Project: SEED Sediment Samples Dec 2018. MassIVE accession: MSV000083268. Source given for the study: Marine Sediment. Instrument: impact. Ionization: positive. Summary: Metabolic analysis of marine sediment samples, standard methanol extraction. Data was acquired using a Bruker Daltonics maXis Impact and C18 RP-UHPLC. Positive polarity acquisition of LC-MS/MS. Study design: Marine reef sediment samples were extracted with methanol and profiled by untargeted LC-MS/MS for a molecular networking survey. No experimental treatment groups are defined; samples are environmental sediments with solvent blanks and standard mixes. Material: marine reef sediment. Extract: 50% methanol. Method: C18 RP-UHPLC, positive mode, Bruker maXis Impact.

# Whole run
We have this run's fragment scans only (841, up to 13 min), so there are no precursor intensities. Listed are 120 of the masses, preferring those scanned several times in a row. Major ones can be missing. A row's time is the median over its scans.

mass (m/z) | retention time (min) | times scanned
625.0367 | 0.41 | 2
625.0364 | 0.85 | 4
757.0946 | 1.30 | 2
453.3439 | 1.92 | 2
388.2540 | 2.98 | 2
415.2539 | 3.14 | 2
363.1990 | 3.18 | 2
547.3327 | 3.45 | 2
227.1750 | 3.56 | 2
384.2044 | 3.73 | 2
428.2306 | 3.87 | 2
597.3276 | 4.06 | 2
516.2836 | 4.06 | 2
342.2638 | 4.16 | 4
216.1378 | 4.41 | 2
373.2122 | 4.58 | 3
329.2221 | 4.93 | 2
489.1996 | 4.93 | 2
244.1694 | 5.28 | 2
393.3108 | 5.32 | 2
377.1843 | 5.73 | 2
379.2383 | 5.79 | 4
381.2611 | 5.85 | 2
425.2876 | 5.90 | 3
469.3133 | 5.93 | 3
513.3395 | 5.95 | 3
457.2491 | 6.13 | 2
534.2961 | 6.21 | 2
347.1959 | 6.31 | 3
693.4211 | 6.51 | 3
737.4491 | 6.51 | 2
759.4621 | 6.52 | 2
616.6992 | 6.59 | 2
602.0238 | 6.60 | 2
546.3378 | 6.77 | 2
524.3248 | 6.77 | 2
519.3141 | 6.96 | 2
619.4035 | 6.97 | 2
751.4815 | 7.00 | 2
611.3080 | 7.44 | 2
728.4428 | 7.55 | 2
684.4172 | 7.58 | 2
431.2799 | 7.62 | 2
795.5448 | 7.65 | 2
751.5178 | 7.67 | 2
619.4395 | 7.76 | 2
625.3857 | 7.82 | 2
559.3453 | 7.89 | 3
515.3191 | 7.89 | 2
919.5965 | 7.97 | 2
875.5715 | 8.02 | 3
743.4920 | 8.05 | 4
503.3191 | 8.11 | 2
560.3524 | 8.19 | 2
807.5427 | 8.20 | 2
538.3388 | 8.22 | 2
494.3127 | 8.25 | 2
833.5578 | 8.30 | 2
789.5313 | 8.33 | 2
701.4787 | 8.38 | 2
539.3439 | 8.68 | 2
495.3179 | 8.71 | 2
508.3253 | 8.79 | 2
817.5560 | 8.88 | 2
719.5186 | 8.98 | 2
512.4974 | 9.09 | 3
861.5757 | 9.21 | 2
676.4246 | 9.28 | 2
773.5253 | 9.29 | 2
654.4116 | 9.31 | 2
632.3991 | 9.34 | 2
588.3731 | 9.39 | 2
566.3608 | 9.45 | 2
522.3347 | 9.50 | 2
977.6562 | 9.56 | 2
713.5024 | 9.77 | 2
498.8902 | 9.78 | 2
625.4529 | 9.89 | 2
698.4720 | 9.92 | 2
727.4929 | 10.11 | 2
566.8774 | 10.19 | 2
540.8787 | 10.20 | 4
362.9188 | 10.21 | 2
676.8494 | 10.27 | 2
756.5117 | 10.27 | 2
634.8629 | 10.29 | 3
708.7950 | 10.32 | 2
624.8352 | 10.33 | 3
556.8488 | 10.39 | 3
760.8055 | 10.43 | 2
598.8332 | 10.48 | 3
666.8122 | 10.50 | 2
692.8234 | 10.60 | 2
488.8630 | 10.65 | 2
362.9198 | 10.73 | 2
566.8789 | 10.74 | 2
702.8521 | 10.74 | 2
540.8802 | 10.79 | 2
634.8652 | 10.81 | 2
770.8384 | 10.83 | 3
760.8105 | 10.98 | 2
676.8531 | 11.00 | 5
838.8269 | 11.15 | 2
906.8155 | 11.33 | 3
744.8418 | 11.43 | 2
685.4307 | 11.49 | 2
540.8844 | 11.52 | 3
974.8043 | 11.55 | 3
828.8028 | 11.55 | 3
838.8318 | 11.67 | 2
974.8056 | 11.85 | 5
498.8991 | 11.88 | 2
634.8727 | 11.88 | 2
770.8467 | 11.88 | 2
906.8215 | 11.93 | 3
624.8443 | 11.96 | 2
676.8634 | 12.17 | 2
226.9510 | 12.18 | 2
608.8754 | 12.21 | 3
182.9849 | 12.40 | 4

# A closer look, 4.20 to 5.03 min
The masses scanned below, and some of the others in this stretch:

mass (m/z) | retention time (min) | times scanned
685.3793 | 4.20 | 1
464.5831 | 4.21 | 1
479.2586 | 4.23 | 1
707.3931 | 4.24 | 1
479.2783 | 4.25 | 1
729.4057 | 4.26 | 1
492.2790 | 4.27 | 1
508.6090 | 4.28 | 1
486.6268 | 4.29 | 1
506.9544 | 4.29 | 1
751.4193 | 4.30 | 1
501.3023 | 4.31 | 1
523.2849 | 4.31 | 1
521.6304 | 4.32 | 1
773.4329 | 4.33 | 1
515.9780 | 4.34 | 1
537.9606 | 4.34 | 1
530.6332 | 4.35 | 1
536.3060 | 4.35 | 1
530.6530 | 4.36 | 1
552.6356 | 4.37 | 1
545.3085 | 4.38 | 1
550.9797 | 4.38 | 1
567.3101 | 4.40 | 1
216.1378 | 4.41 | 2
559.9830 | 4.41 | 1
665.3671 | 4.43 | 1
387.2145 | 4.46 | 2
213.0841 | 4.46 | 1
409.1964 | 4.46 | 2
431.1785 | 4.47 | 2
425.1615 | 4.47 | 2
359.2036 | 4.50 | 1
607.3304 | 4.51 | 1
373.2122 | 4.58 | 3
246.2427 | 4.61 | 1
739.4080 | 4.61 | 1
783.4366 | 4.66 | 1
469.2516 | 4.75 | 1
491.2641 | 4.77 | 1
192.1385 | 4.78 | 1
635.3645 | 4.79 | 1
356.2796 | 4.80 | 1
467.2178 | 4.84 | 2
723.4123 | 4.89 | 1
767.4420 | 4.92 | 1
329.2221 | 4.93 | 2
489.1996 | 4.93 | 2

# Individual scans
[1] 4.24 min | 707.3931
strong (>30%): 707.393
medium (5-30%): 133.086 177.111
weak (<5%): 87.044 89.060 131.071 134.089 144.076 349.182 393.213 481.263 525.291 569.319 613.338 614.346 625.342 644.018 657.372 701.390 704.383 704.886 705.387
Low-mass fragments fit 133.086 C6H13O3+, 131.071 C6H11O3+, 89.060 C4H9O2+, 87.044 C4H7O2+.

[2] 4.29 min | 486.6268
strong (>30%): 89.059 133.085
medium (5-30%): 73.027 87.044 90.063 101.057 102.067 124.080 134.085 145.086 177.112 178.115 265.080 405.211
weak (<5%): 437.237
Low-mass fragments fit 145.086 C7H13O3+, 89.059 C4H9O2+, 87.044 C4H7O2+.

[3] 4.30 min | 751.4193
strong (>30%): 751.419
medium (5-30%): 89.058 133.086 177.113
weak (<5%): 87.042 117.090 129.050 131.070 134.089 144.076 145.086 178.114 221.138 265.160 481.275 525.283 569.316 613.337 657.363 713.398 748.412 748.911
Low-mass fragments fit 145.086 C7H13O3+, 144.076 C5H10N3O2+, 133.086 C6H13O3+, 131.070 C6H11O3+.

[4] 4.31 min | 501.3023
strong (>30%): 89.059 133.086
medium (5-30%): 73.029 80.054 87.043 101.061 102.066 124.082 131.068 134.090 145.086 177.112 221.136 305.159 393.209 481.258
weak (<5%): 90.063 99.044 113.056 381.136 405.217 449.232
Low-mass fragments fit 133.086 C6H13O3+, 102.066 C3H8N3O+, 89.059 C4H9O2+, 73.029 C3H5O2+.

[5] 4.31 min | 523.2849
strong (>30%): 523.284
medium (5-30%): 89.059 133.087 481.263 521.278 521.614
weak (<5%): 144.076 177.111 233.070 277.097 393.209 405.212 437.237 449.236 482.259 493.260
Low-mass fragments fit 144.076 C5H10N3O2+, 89.059 C4H9O2+.

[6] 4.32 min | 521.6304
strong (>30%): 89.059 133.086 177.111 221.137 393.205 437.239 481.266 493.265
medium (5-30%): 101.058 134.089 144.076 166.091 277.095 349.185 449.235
Low-mass fragments fit 144.076 C5H10N3O2+, 133.086 C6H13O3+, 89.059 C4H9O2+.

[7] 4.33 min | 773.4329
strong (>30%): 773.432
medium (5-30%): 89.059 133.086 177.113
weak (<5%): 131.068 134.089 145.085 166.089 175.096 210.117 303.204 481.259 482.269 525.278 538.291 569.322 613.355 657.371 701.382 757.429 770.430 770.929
Low-mass fragments fit 133.086 C6H13O3+, 89.059 C4H9O2+.

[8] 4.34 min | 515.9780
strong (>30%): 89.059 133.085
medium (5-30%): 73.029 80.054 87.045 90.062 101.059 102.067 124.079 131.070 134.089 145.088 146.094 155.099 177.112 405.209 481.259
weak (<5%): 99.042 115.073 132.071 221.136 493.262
Low-mass fragments fit 133.085 C6H13O3+, 101.059 C5H9O2+, 89.059 C4H9O2+, 73.029 C3H5O2+.

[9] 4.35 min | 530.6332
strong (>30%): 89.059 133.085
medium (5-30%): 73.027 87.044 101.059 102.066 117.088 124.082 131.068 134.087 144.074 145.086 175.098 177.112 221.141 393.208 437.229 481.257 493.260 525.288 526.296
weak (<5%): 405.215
Low-mass fragments fit 145.086 C7H13O3+, 133.085 C6H13O3+, 102.066 C3H8N3O+, 87.044 C4H7O2+.

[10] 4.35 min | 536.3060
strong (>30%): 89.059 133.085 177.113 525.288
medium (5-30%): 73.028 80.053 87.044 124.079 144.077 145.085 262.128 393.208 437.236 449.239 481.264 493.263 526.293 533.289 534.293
Tentative composition C23H47NNaO11+. This ion alone may not settle the call. (p = 0.73).
Peak assignments: 493.263: C21H42NaO11+ loss of C2H5N | 481.264: C22H41O11+ | 449.239: C21H37O10+ | 393.208: C16H34NaO9+ | 262.128: C11H20NO6+ | 177.113: C8H17O4+ | 145.085: C7H13O3+ | 89.059: C4H9O2+ | 87.044: C4H7O2+ | 73.028: C3H5O2+

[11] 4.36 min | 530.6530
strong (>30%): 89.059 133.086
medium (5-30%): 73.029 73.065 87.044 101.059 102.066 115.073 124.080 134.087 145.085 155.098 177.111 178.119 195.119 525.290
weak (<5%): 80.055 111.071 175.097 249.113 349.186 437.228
Low-mass fragments fit 133.086 C6H13O3+, 101.059 C5H9O2+, 89.059 C4H9O2+, 87.044 C4H7O2+, 73.065 C4H9O+.

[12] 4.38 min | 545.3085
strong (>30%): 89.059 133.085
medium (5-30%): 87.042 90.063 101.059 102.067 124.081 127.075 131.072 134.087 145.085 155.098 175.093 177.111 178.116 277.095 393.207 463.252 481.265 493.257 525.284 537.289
Low-mass fragments fit 145.085 C7H13O3+, 127.075 C7H11O2+.

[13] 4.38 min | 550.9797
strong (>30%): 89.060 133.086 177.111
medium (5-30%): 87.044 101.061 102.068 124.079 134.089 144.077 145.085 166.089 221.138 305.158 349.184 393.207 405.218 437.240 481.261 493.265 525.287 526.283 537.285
Low-mass fragments fit 145.085 C7H13O3+, 133.086 C6H13O3+, 89.060 C4H9O2+, 87.044 C4H7O2+.

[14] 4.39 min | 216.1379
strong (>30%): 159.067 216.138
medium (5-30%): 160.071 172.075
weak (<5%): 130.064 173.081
Tentatively Pseudane V, CCCCCc1cc(=O)c2ccccc2[nH]1 (C14H17NO, [M+H]+). (p = 0.55). Likely class: Quinolines and derivatives.
Structure candidates for C14H17NO [M+H]+, most likely first: Pseudane V, CCCCCc1cc(=O)c2ccccc2[nH]1 0.55 | 2-isopentylquinoline-4-one, CC(C)CCc1cc(=O)c2ccccc2[nH]1 0.10 | something else 0.35
Peak assignments: 216.138: C14H18NO+ (precursor) | 172.075: C11H10NO+ loss of C3H8 | 159.067: C10H9NO+•

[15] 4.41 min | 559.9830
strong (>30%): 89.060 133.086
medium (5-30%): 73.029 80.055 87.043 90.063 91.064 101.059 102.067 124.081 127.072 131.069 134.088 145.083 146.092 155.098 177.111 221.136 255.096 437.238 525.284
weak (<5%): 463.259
Low-mass fragments fit 146.092 C5H12N3O2+, 133.086 C6H13O3+, 89.060 C4H9O2+.

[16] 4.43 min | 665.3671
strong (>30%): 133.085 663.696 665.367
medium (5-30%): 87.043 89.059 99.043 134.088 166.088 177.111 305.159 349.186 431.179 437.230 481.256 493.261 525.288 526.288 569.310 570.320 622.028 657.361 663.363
Low-mass fragments fit 89.059 C4H9O2+.

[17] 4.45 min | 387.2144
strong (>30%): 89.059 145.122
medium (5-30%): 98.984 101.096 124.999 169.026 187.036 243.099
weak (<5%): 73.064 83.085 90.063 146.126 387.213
[M+H]+ of C16H35O8P, probably bis[2-(2-butoxyethoxy)ethyl] hydrogen phosphate, CCCCOCCOCCOP(=O)(O)OCCOCCOCCCC. (p = 0.70). Likely class: Organic phosphoric acids and derivatives.
Structure candidates for C16H35O8P [M+H]+, most likely first: bis[2-(2-butoxyethoxy)ethyl] hydrogen phosphate, CCCCOCCOCCOP(=O)(O)OCCOCCOCCCC 0.70 | something else 0.30
Peak assignments: 387.213: C16H36O8P+ (precursor) | 243.099: C8H20O6P+ (*OP(=O)(O)OCCOCCOCCCC) | 187.036: C4H12O6P+ | 169.026: C4H10O5P+ | 145.122: C8H17O2+ (*CCOCCOCCCC) | 124.999: C2H6O4P+ | 101.096: C6H13O+ (*CCOCCCC) | 98.984: H4O4P+ | 89.059: C4H9O2+

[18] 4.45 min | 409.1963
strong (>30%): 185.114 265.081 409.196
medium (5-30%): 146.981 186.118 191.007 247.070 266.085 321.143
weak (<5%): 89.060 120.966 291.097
Comes out with scan 17, and the two masses fit one molecule, C16H35O8P, as [M+H]+ there and [M+Na]+ here. Tentatively bis[2-(2-butoxyethoxy)ethyl] hydrogen phosphate, CCCCOCCOCCOP(=O)(O)OCCOCCOCCCC (C16H35O8P, [M+Na]+). (p = 0.69).
Structure candidates for C16H35O8P [M+Na]+, most likely first: bis[2-(2-butoxyethoxy)ethyl] hydrogen phosphate, CCCCOCCOCCOP(=O)(O)OCCOCCOCCCC 0.69 | something else 0.31
Peak assignments: 409.196: C16H35NaO8P+ (precursor) | 321.143: C12H27NaO6P+ loss of C4H8O2 | 265.081: C8H19NaO6P+ | 247.070: C8H17NaO5P+ | 191.007: C4H9NaO5P+ | 185.114: C8H18NaO3+ | 146.981: C2H5NaO4P+

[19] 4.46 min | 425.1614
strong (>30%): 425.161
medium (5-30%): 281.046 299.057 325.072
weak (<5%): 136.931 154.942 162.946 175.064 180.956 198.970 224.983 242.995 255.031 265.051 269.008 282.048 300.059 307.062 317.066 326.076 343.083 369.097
Reads as metal adduct ion. (p = 0.51)

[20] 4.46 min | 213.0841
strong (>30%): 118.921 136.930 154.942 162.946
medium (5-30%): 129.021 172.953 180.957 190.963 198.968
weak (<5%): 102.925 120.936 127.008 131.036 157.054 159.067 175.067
Reads as inorganic or metal-containing ion. (p = 0.80)

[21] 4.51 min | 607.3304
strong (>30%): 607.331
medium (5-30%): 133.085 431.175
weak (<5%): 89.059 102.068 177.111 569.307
Tentatively C#CCOCCOCCOCCOCCOCCOCCOCCOCCOCCOCCOCCOCCO (C27H52O13, [M+Na]+). This scan alone may not settle the call. (p = 0.60).
Structure candidates for C27H52O13 [M+Na]+, most likely first: C#CCOCCOCCOCCOCCOCCOCCOCCOCCOCCOCCOCCOCCO 0.60 | something else 0.40
Peak assignments: 607.331: C27H52NaO13+ (precursor) | 431.175: C16H31O13+ | 177.111: C8H17O4+ | 133.085: C6H13O3+ | 89.059: C4H9O2+

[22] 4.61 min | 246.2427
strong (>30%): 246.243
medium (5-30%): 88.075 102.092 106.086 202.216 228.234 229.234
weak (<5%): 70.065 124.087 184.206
Composition C14H32NO2+; not identified further. (p = 1.00).
Peak assignments: 246.243: C14H32NO2+ (precursor) | 202.216: C12H28NO+ loss of C2H4O | 184.206: C12H26N+ loss of C2H6O2

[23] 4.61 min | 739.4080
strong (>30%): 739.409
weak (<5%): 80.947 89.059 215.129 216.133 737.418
Composition C33H64NaO16+; not identified further. This ion alone may not settle the call.

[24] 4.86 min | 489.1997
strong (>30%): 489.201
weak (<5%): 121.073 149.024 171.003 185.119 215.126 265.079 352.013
Tentative composition C26H30N2NaO6+. This scan alone may not settle the call. (p = 0.79).
Peak assignments: 489.201: C26H30N2NaO6+ (precursor) | 265.079: C10H14N2NaO5+ | 215.126: C9H20NaO4+ | 185.119: C13H15N+• | 171.003: C5H3N2O5+ | 149.024: C8H5O3+ | 121.073: C5H10N2Na+

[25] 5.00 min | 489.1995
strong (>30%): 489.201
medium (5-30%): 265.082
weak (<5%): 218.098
Tentative composition C26H30N2NaO6+. This scan alone may not settle the call. (p = 0.79)

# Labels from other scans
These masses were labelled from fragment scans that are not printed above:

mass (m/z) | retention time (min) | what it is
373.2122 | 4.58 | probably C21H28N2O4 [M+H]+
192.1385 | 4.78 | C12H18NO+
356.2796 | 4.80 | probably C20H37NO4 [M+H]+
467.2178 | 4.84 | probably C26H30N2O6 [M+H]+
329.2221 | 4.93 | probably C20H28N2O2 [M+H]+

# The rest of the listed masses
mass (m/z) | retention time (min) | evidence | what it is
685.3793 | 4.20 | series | likely a PEG-type polymer or detergent, one of a series with steps of C2H4O
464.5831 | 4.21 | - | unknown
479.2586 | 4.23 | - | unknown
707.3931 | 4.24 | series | likely a PEG-type polymer or detergent, one of a series with steps of C2H4O
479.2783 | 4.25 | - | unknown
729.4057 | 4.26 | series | likely a PEG-type polymer or detergent, one of a series with steps of C2H4O
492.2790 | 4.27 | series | likely a PEG-type polymer or detergent, one of a series with steps of C2H4O
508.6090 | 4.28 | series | likely a PEG-type polymer or detergent, one of a series with steps of C2H4O
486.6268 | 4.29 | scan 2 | unknown
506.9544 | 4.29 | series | likely a PEG-type polymer or detergent, one of a series with steps of C2H4O
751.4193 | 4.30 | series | likely a PEG-type polymer or detergent, one of a series with steps of C2H4O
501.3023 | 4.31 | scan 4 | unknown
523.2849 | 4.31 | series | likely a PEG-type polymer or detergent, one of a series with steps of C2H4O
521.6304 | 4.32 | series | likely a PEG-type polymer or detergent, one of a series with steps of C2H4O
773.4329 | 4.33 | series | likely a PEG-type polymer or detergent, one of a series with steps of C2H4O
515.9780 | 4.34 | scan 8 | unknown
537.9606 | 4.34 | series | likely a PEG-type polymer or detergent, one of a series with steps of C2H4O
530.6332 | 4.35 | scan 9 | unknown
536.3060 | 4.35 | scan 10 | tentatively C23H47NNaO11+, in a PEG-type series, so probably a contaminant
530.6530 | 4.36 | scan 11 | unknown
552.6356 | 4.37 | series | likely a PEG-type polymer or detergent, one of a series with steps of C2H4O
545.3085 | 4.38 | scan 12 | unknown
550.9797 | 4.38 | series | likely a PEG-type polymer or detergent, one of a series with steps of C2H4O
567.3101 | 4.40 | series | likely a PEG-type polymer or detergent, one of a series with steps of C2H4O
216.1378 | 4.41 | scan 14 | tentatively Pseudane V, C14H17NO [M+H]+
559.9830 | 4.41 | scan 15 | unknown
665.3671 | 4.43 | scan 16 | unknown
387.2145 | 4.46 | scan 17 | likely bis[2-(2-butoxyethoxy)ethyl] hydrogen phosphate, C16H35O8P [M+H]+, usually a lab contaminant
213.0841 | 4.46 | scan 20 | probably an inorganic or metal-containing ion
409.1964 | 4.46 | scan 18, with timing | probably [M+Na]+ of the molecule that gives 387.2145 (C16H35O8P), usually a lab contaminant
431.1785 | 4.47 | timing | probably [M+2Na-H]+ of the molecule that gives 387.2145 (C16H35O8P), usually a lab contaminant
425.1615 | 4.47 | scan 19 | probably a metal adduct ion
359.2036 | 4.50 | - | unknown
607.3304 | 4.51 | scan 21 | tentatively C#CCOCCOCCOCCOCCOCCOCCOCCOCCOCCOCCOCCOCCO, C27H52O13 [M+Na]+, usually a lab contaminant
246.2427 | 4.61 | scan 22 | C14H32NO2+
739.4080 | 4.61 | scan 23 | probably C33H64NaO16+
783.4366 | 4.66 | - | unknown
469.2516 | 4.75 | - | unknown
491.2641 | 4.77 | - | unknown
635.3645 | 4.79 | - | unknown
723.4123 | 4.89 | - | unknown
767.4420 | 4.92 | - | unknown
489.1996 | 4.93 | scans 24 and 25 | tentatively C26H30N2NaO6+

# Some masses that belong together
- At 4.46 min, 3 masses probably come from one molecule, likely bis[2-(2-butoxyethoxy)ethyl] hydrogen phosphate (C16H35O8P), usually a lab contaminant: 387.2145 [M+H]+, 409.1964 [M+Na]+ and 431.1785 [M+2Na-H]+.